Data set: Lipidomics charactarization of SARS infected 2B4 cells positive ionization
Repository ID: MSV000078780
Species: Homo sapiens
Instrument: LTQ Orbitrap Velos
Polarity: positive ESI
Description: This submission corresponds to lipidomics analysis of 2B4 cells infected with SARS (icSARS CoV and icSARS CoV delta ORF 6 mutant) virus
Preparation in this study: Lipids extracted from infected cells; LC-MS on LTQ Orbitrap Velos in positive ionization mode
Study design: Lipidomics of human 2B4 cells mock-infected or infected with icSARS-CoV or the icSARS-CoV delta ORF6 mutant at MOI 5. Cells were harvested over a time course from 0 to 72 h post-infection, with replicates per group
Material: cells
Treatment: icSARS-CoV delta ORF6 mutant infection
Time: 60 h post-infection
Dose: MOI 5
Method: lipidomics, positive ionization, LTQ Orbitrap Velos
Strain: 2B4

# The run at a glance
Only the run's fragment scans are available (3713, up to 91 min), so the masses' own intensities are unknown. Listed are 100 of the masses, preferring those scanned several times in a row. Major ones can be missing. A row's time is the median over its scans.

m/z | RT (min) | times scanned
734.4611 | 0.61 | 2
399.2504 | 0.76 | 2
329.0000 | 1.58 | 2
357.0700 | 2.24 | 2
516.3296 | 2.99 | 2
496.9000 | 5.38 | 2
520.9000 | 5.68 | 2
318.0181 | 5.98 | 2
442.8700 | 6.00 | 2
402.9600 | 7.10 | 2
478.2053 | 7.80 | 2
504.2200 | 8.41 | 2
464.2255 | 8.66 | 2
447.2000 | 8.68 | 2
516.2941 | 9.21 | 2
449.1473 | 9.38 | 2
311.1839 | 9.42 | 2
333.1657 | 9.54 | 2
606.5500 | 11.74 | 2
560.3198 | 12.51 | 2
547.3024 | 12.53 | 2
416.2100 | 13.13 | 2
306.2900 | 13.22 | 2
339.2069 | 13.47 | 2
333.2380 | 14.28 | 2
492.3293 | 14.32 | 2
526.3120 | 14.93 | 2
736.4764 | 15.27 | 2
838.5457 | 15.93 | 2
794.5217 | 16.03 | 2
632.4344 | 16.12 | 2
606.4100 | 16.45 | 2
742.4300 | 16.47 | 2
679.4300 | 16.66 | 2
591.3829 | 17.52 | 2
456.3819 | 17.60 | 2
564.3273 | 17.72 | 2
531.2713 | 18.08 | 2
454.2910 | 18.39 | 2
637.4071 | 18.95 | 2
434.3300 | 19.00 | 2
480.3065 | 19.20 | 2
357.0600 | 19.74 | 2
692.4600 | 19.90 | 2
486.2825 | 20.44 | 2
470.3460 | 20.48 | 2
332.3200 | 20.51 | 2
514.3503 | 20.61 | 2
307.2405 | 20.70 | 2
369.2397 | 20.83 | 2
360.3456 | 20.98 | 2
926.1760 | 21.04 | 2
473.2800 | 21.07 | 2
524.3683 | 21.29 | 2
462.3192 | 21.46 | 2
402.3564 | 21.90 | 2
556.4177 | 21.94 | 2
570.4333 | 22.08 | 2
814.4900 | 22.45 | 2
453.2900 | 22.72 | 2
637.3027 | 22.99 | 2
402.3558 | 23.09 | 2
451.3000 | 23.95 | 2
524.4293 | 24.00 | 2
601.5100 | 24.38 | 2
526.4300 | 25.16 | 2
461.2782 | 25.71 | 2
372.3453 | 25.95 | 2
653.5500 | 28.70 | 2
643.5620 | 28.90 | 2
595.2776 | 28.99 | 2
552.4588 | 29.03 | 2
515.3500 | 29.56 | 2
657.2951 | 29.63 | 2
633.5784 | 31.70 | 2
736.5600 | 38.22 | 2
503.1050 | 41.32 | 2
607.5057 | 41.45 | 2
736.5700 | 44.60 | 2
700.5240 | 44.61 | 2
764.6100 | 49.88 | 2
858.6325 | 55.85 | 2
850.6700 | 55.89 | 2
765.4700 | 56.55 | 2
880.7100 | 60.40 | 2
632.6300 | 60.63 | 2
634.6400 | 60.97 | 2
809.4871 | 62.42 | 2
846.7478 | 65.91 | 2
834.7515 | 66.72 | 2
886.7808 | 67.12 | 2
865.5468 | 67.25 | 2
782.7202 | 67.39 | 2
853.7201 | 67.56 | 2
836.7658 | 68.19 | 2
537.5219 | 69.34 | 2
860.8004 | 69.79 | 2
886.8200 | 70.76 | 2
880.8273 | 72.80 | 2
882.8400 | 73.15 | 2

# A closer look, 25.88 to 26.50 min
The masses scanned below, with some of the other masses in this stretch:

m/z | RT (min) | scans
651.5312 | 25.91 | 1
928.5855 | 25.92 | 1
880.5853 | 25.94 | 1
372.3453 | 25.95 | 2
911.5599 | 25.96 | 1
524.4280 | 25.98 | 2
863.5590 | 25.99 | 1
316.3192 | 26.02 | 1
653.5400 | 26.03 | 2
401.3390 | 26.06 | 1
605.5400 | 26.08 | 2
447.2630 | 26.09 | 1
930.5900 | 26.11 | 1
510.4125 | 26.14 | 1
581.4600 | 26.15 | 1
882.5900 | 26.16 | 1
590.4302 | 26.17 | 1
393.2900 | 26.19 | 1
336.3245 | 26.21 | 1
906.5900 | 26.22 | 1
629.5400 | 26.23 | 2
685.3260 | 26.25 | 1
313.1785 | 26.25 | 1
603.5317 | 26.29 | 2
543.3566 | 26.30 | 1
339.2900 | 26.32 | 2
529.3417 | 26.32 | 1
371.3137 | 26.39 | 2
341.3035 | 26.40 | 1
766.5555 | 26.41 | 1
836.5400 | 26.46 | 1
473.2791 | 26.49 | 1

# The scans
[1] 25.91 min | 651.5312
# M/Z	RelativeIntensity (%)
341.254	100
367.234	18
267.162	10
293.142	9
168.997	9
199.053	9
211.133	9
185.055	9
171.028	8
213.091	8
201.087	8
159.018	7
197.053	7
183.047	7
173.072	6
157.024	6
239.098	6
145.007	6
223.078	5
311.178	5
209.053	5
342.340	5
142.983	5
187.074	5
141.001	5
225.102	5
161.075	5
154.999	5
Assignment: Ion formula C43H71O4+; adduct and structure open. A better scan would help confirm this. Some main peaks are unassigned, so the spectrum may be mixed.

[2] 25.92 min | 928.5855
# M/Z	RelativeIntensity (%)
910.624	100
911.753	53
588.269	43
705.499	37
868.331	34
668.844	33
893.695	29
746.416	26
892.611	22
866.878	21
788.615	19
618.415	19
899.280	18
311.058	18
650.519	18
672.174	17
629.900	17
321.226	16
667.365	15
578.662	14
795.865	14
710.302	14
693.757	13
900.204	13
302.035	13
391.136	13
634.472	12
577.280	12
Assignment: Tentative composition C49H87NO13P+. Some main peaks are unassigned, so the spectrum may be mixed.

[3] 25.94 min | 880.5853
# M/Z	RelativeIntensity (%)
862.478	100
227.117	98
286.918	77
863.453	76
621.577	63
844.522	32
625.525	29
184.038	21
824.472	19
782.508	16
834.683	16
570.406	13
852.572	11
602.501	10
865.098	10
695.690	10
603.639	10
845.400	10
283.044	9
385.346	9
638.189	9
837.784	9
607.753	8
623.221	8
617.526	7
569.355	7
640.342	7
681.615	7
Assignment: Tentative composition C45H87NO13P+. A better scan would help confirm this. Some main peaks are unassigned, so the spectrum may be mixed.

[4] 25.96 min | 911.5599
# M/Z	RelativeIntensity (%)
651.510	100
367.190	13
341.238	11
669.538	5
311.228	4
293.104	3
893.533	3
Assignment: Tentative composition C49H84O13P+. Confidence 0.54.
Peaks:
367.190: C23H27O4+

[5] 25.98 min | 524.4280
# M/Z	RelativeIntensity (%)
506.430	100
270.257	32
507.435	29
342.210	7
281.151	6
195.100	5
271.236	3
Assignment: Ion formula C31H58NO5+; adduct and structure open. A better scan would help confirm this.

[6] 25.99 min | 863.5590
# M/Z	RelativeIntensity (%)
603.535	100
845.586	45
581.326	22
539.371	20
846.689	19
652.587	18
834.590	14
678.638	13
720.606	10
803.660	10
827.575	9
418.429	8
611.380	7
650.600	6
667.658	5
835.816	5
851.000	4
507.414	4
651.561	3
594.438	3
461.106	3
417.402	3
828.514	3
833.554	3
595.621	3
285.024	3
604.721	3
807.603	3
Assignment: Likely formula C45H83O13P ([M+H]+, ion C45H84O13P+). Confidence 0.75.
Peaks:
581.326: C24H54O13P+
603.535: C39H71O4+

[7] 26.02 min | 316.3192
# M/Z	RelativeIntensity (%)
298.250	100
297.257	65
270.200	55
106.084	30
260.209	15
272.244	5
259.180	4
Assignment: Tentative composition C19H42NO2+. A better scan would help confirm this.

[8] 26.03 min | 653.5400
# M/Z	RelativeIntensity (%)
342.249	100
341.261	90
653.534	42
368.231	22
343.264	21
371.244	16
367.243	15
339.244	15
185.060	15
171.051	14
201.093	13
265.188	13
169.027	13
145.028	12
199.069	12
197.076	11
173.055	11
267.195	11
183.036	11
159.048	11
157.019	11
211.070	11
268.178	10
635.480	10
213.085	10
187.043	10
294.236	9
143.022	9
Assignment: By mass alone: 173.055 C6H9N2O4+.

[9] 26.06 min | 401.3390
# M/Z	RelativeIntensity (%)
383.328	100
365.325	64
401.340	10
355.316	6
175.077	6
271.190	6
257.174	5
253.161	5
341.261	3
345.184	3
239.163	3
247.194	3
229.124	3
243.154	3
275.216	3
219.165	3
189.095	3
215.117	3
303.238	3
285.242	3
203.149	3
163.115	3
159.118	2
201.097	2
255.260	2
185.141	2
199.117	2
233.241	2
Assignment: Likely formula C27H44O2 ([M+H]+, ion C27H45O2+). Confidence 0.85. Likely class: Steroids and steroid derivatives.
Chance of each structure for C27H44O2 [M+H]+:
cholesta-5,7-dien-3beta,25-diol, CC(CCCC(C)(C)O)C1CCC2C3=CC=C4CC(O)CCC4(C)C3CCC21C 9%
Cholesta-5,7-diene-1,3-diol, CC(C)CCCC(C)C1CCC2C3=CC=C4CC(O)CC(O)C4(C)C3CCC21C 8%
cholesta-5,7-dien-3beta,24S-diol, CC(C)C(O)CCC(C)C1CCC2C3=CC=C4CC(O)CCC4(C)C3CCC21C 5%
something else 78%
Peaks:
383.328: C27H43O+ loss of H2O
401.340: C27H45O2+ (precursor)

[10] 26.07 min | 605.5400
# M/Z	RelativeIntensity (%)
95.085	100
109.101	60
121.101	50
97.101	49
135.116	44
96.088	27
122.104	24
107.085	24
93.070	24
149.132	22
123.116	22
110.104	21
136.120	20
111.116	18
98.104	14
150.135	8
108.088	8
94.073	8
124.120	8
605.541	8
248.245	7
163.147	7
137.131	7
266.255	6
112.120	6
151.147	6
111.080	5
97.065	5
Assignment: By mass alone: 163.147 C12H19+, 151.147 C11H19+, 149.132 C11H17+, 137.131 C10H17+, 135.116 C10H15+, 123.116 C9H15+, 121.101 C9H13+, 111.116 C8H15+, 111.080 C7H11O+, 109.101 C8H13+, 107.085 C8H11+, 97.101 C7H13+, 97.065 C6H9O+, 95.085 C7H11+, 93.070 C7H9+.

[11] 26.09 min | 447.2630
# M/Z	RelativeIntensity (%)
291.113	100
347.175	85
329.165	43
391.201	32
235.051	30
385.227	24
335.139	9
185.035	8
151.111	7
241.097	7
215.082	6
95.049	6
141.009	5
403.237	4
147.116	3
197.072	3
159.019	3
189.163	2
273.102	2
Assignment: Tentative composition C26H40O4P+. Confidence 0.56.
Peaks:
95.049: C6H7O+
151.111: C10H15O+
185.035: C8H10O3P+
215.082: C10H16O3P+
235.051: C12H12O3P+
241.097: C12H18O3P+
291.113: C16H20O3P+ loss of C10H20O
335.139: C18H24O4P+ loss of C8H16
347.175: C20H28O3P+ loss of C6H12O
391.201: C22H32O4P+ loss of C4H8

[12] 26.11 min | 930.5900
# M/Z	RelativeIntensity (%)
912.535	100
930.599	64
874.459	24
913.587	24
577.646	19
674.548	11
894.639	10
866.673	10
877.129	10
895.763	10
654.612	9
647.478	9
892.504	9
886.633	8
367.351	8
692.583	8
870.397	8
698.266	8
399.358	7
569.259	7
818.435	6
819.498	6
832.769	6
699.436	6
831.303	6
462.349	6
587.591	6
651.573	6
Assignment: Tentative composition C49H87NO13P+. What was isolated is the M+2 isotope of that ion.

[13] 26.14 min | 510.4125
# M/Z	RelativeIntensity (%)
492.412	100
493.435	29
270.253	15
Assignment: Tentative composition C30H56NO5+. A better scan would help confirm this. Some main peaks are unassigned, so the spectrum may be mixed.

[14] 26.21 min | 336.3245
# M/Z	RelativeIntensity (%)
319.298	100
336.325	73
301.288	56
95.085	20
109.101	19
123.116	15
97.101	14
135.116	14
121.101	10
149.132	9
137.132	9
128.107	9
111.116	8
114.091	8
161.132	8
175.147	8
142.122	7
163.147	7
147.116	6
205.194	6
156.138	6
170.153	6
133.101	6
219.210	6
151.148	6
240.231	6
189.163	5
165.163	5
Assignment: Ion formula C22H42NO+; adduct and structure open. Confidence 0.98.
Peaks:
95.085: C7H11+
97.101: C7H13+
109.101: C8H13+
111.116: C8H15+
114.091: C6H12NO+
121.101: C9H13+
123.116: C9H15+
128.107: C7H14NO+
133.101: C10H13+
135.116: C10H15+
137.132: C10H17+ loss of C12H25NO
142.122: C8H16NO+ loss of C14H26
147.116: C11H15+
149.132: C11H17+ loss of C11H25NO
151.148: C11H19+ loss of C11H23NO
156.138: C9H18NO+ loss of C13H24
161.132: C12H17+
163.147: C12H19+ loss of C10H23NO
165.163: C12H21+ loss of C10H21NO
170.153: C10H20NO+ loss of C12H22
175.147: C13H19+
205.194: C15H25+ loss of C7H17NO
219.210: C16H27+ loss of C6H15NO
240.231: C15H30NO+ loss of C7H12
301.288: C22H37+ loss of H2O + NH3
319.298: C22H39O+ loss of NH3
336.325: C22H42NO+ (precursor)

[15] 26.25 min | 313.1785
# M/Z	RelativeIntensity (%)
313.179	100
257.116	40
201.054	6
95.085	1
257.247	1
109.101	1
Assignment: Ion formula C20H25O3+; adduct and structure open. Confidence 1.00.
Peaks:
201.054: C12H9O3+ loss of C8H16
257.116: C16H17O3+ loss of C4H8
313.179: C20H25O3+ (precursor)

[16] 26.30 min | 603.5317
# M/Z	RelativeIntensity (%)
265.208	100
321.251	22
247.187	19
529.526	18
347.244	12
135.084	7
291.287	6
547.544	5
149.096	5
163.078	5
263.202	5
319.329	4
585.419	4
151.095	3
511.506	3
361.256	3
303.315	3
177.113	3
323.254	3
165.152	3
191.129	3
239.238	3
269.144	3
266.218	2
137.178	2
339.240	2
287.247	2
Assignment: Ion formula C39H71O4+; adduct and structure open. A better scan would help confirm this. Some main peaks are unassigned, so the spectrum may be mixed.

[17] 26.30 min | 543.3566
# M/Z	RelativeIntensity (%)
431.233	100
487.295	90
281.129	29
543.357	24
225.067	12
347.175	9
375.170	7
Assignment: Likely formula C33H51O4P ([M+H]+, ion C33H52O4P+). Confidence 0.90.
Peaks:
225.067: C11H14O3P+
281.129: C15H22O3P+
347.175: C20H28O3P+ loss of C13H24O
375.170: C21H28O4P+ loss of C12H24
431.233: C25H36O4P+ loss of C8H16
487.295: C29H44O4P+ loss of C4H8
543.357: C33H52O4P+ (precursor)

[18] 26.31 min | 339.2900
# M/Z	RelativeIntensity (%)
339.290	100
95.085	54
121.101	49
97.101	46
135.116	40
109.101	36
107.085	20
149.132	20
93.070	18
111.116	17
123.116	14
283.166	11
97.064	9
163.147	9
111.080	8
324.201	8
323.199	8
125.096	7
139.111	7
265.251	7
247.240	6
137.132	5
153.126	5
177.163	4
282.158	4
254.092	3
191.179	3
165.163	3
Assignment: By mass alone: 165.163 C12H21+, 163.147 C12H19+, 149.132 C11H17+, 139.111 C9H15O+, 137.132 C10H17+, 135.116 C10H15+, 125.096 C8H13O+, 123.116 C9H15+, 121.101 C9H13+, 111.116 C8H15+, 111.080 C7H11O+, 109.101 C8H13+, 107.085 C8H11+, 97.101 C7H13+, 97.064 C6H9O+, 95.085 C7H11+, 93.070 C7H9+.

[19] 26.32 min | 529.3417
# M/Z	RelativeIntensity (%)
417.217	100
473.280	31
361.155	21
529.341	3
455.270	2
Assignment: Tentative composition C32H50O4P+. Confidence 0.52.
Peaks:
361.155: C20H26O4P+ loss of C12H24
417.217: C24H34O4P+ loss of C8H16
473.280: C28H42O4P+ loss of C4H8
529.341: C32H50O4P+ (precursor)

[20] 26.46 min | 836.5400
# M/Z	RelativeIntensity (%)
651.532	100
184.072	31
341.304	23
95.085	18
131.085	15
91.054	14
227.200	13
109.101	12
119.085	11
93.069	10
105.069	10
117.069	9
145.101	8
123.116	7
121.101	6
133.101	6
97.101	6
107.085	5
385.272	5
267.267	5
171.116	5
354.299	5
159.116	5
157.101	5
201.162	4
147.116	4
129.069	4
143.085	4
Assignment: phosphatidylserine; PS 40:6; C46H78NO10P; [M+H]+.
Peaks:
91.054: C7H7+
93.069: C7H9+
95.085: C7H11+
97.101: C7H13+
105.069: C8H9+
107.085: C8H11+
109.101: C8H13+
117.069: C9H9+
119.085: C9H11+
121.101: C9H13+
123.116: C9H15+
131.085: C10H11+
133.101: C10H13+
145.101: C11H13+
147.116: C11H15+
157.101: C12H13+
159.116: C12H15+
171.116: C13H15+
201.162: C15H21+
227.200: C14H27O2+
267.267: C18H35O+
341.304: C21H41O3+
354.299: C21H40NO3+
385.272: C25H37O3+

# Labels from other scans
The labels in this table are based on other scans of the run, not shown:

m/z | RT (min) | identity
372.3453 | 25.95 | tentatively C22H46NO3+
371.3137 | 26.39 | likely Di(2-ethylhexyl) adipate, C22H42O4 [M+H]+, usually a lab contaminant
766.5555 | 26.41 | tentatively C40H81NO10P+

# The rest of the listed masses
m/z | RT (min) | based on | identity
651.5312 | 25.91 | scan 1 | probably C43H71O4+ (the spectrum may be mixed)
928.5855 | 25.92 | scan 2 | tentatively C49H87NO13P+ (the spectrum may be mixed)
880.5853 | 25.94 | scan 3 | tentatively C45H87NO13P+ (the spectrum may be mixed)
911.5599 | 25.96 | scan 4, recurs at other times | tentatively C49H84O13P+ (perhaps background, or a peak's tail)
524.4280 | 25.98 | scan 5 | probably C31H58NO5+
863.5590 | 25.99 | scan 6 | probably C45H83O13P [M+H]+
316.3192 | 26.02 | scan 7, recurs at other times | tentatively C19H42NO2+ (perhaps background, or a peak's tail)
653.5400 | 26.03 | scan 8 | unlabelled
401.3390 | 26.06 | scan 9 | probably C27H44O2 [M+H]+
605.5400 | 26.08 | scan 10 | unlabelled
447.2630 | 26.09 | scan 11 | tentatively C26H40O4P+
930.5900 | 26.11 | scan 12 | perhaps an isotope peak of C49H87NO13P+
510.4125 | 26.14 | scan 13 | tentatively C30H56NO5+ (the spectrum may be mixed)
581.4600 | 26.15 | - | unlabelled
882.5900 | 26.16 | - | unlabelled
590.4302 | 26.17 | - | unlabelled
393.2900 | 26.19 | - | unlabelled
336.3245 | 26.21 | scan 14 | C22H42NO+
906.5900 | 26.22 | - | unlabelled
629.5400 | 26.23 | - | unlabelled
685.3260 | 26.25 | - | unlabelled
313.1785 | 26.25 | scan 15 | C20H25O3+
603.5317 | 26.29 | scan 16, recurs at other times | probably C39H71O4+ (the spectrum may be mixed) (perhaps background, or a peak's tail)
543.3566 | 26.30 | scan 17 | probably C33H51O4P [M+H]+
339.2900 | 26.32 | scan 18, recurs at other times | unlabelled (perhaps background, or a peak's tail)
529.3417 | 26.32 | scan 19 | tentatively C32H50O4P+
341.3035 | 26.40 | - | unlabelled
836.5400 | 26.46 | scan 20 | PS 40:6, C46H78NO10P [M+H]+
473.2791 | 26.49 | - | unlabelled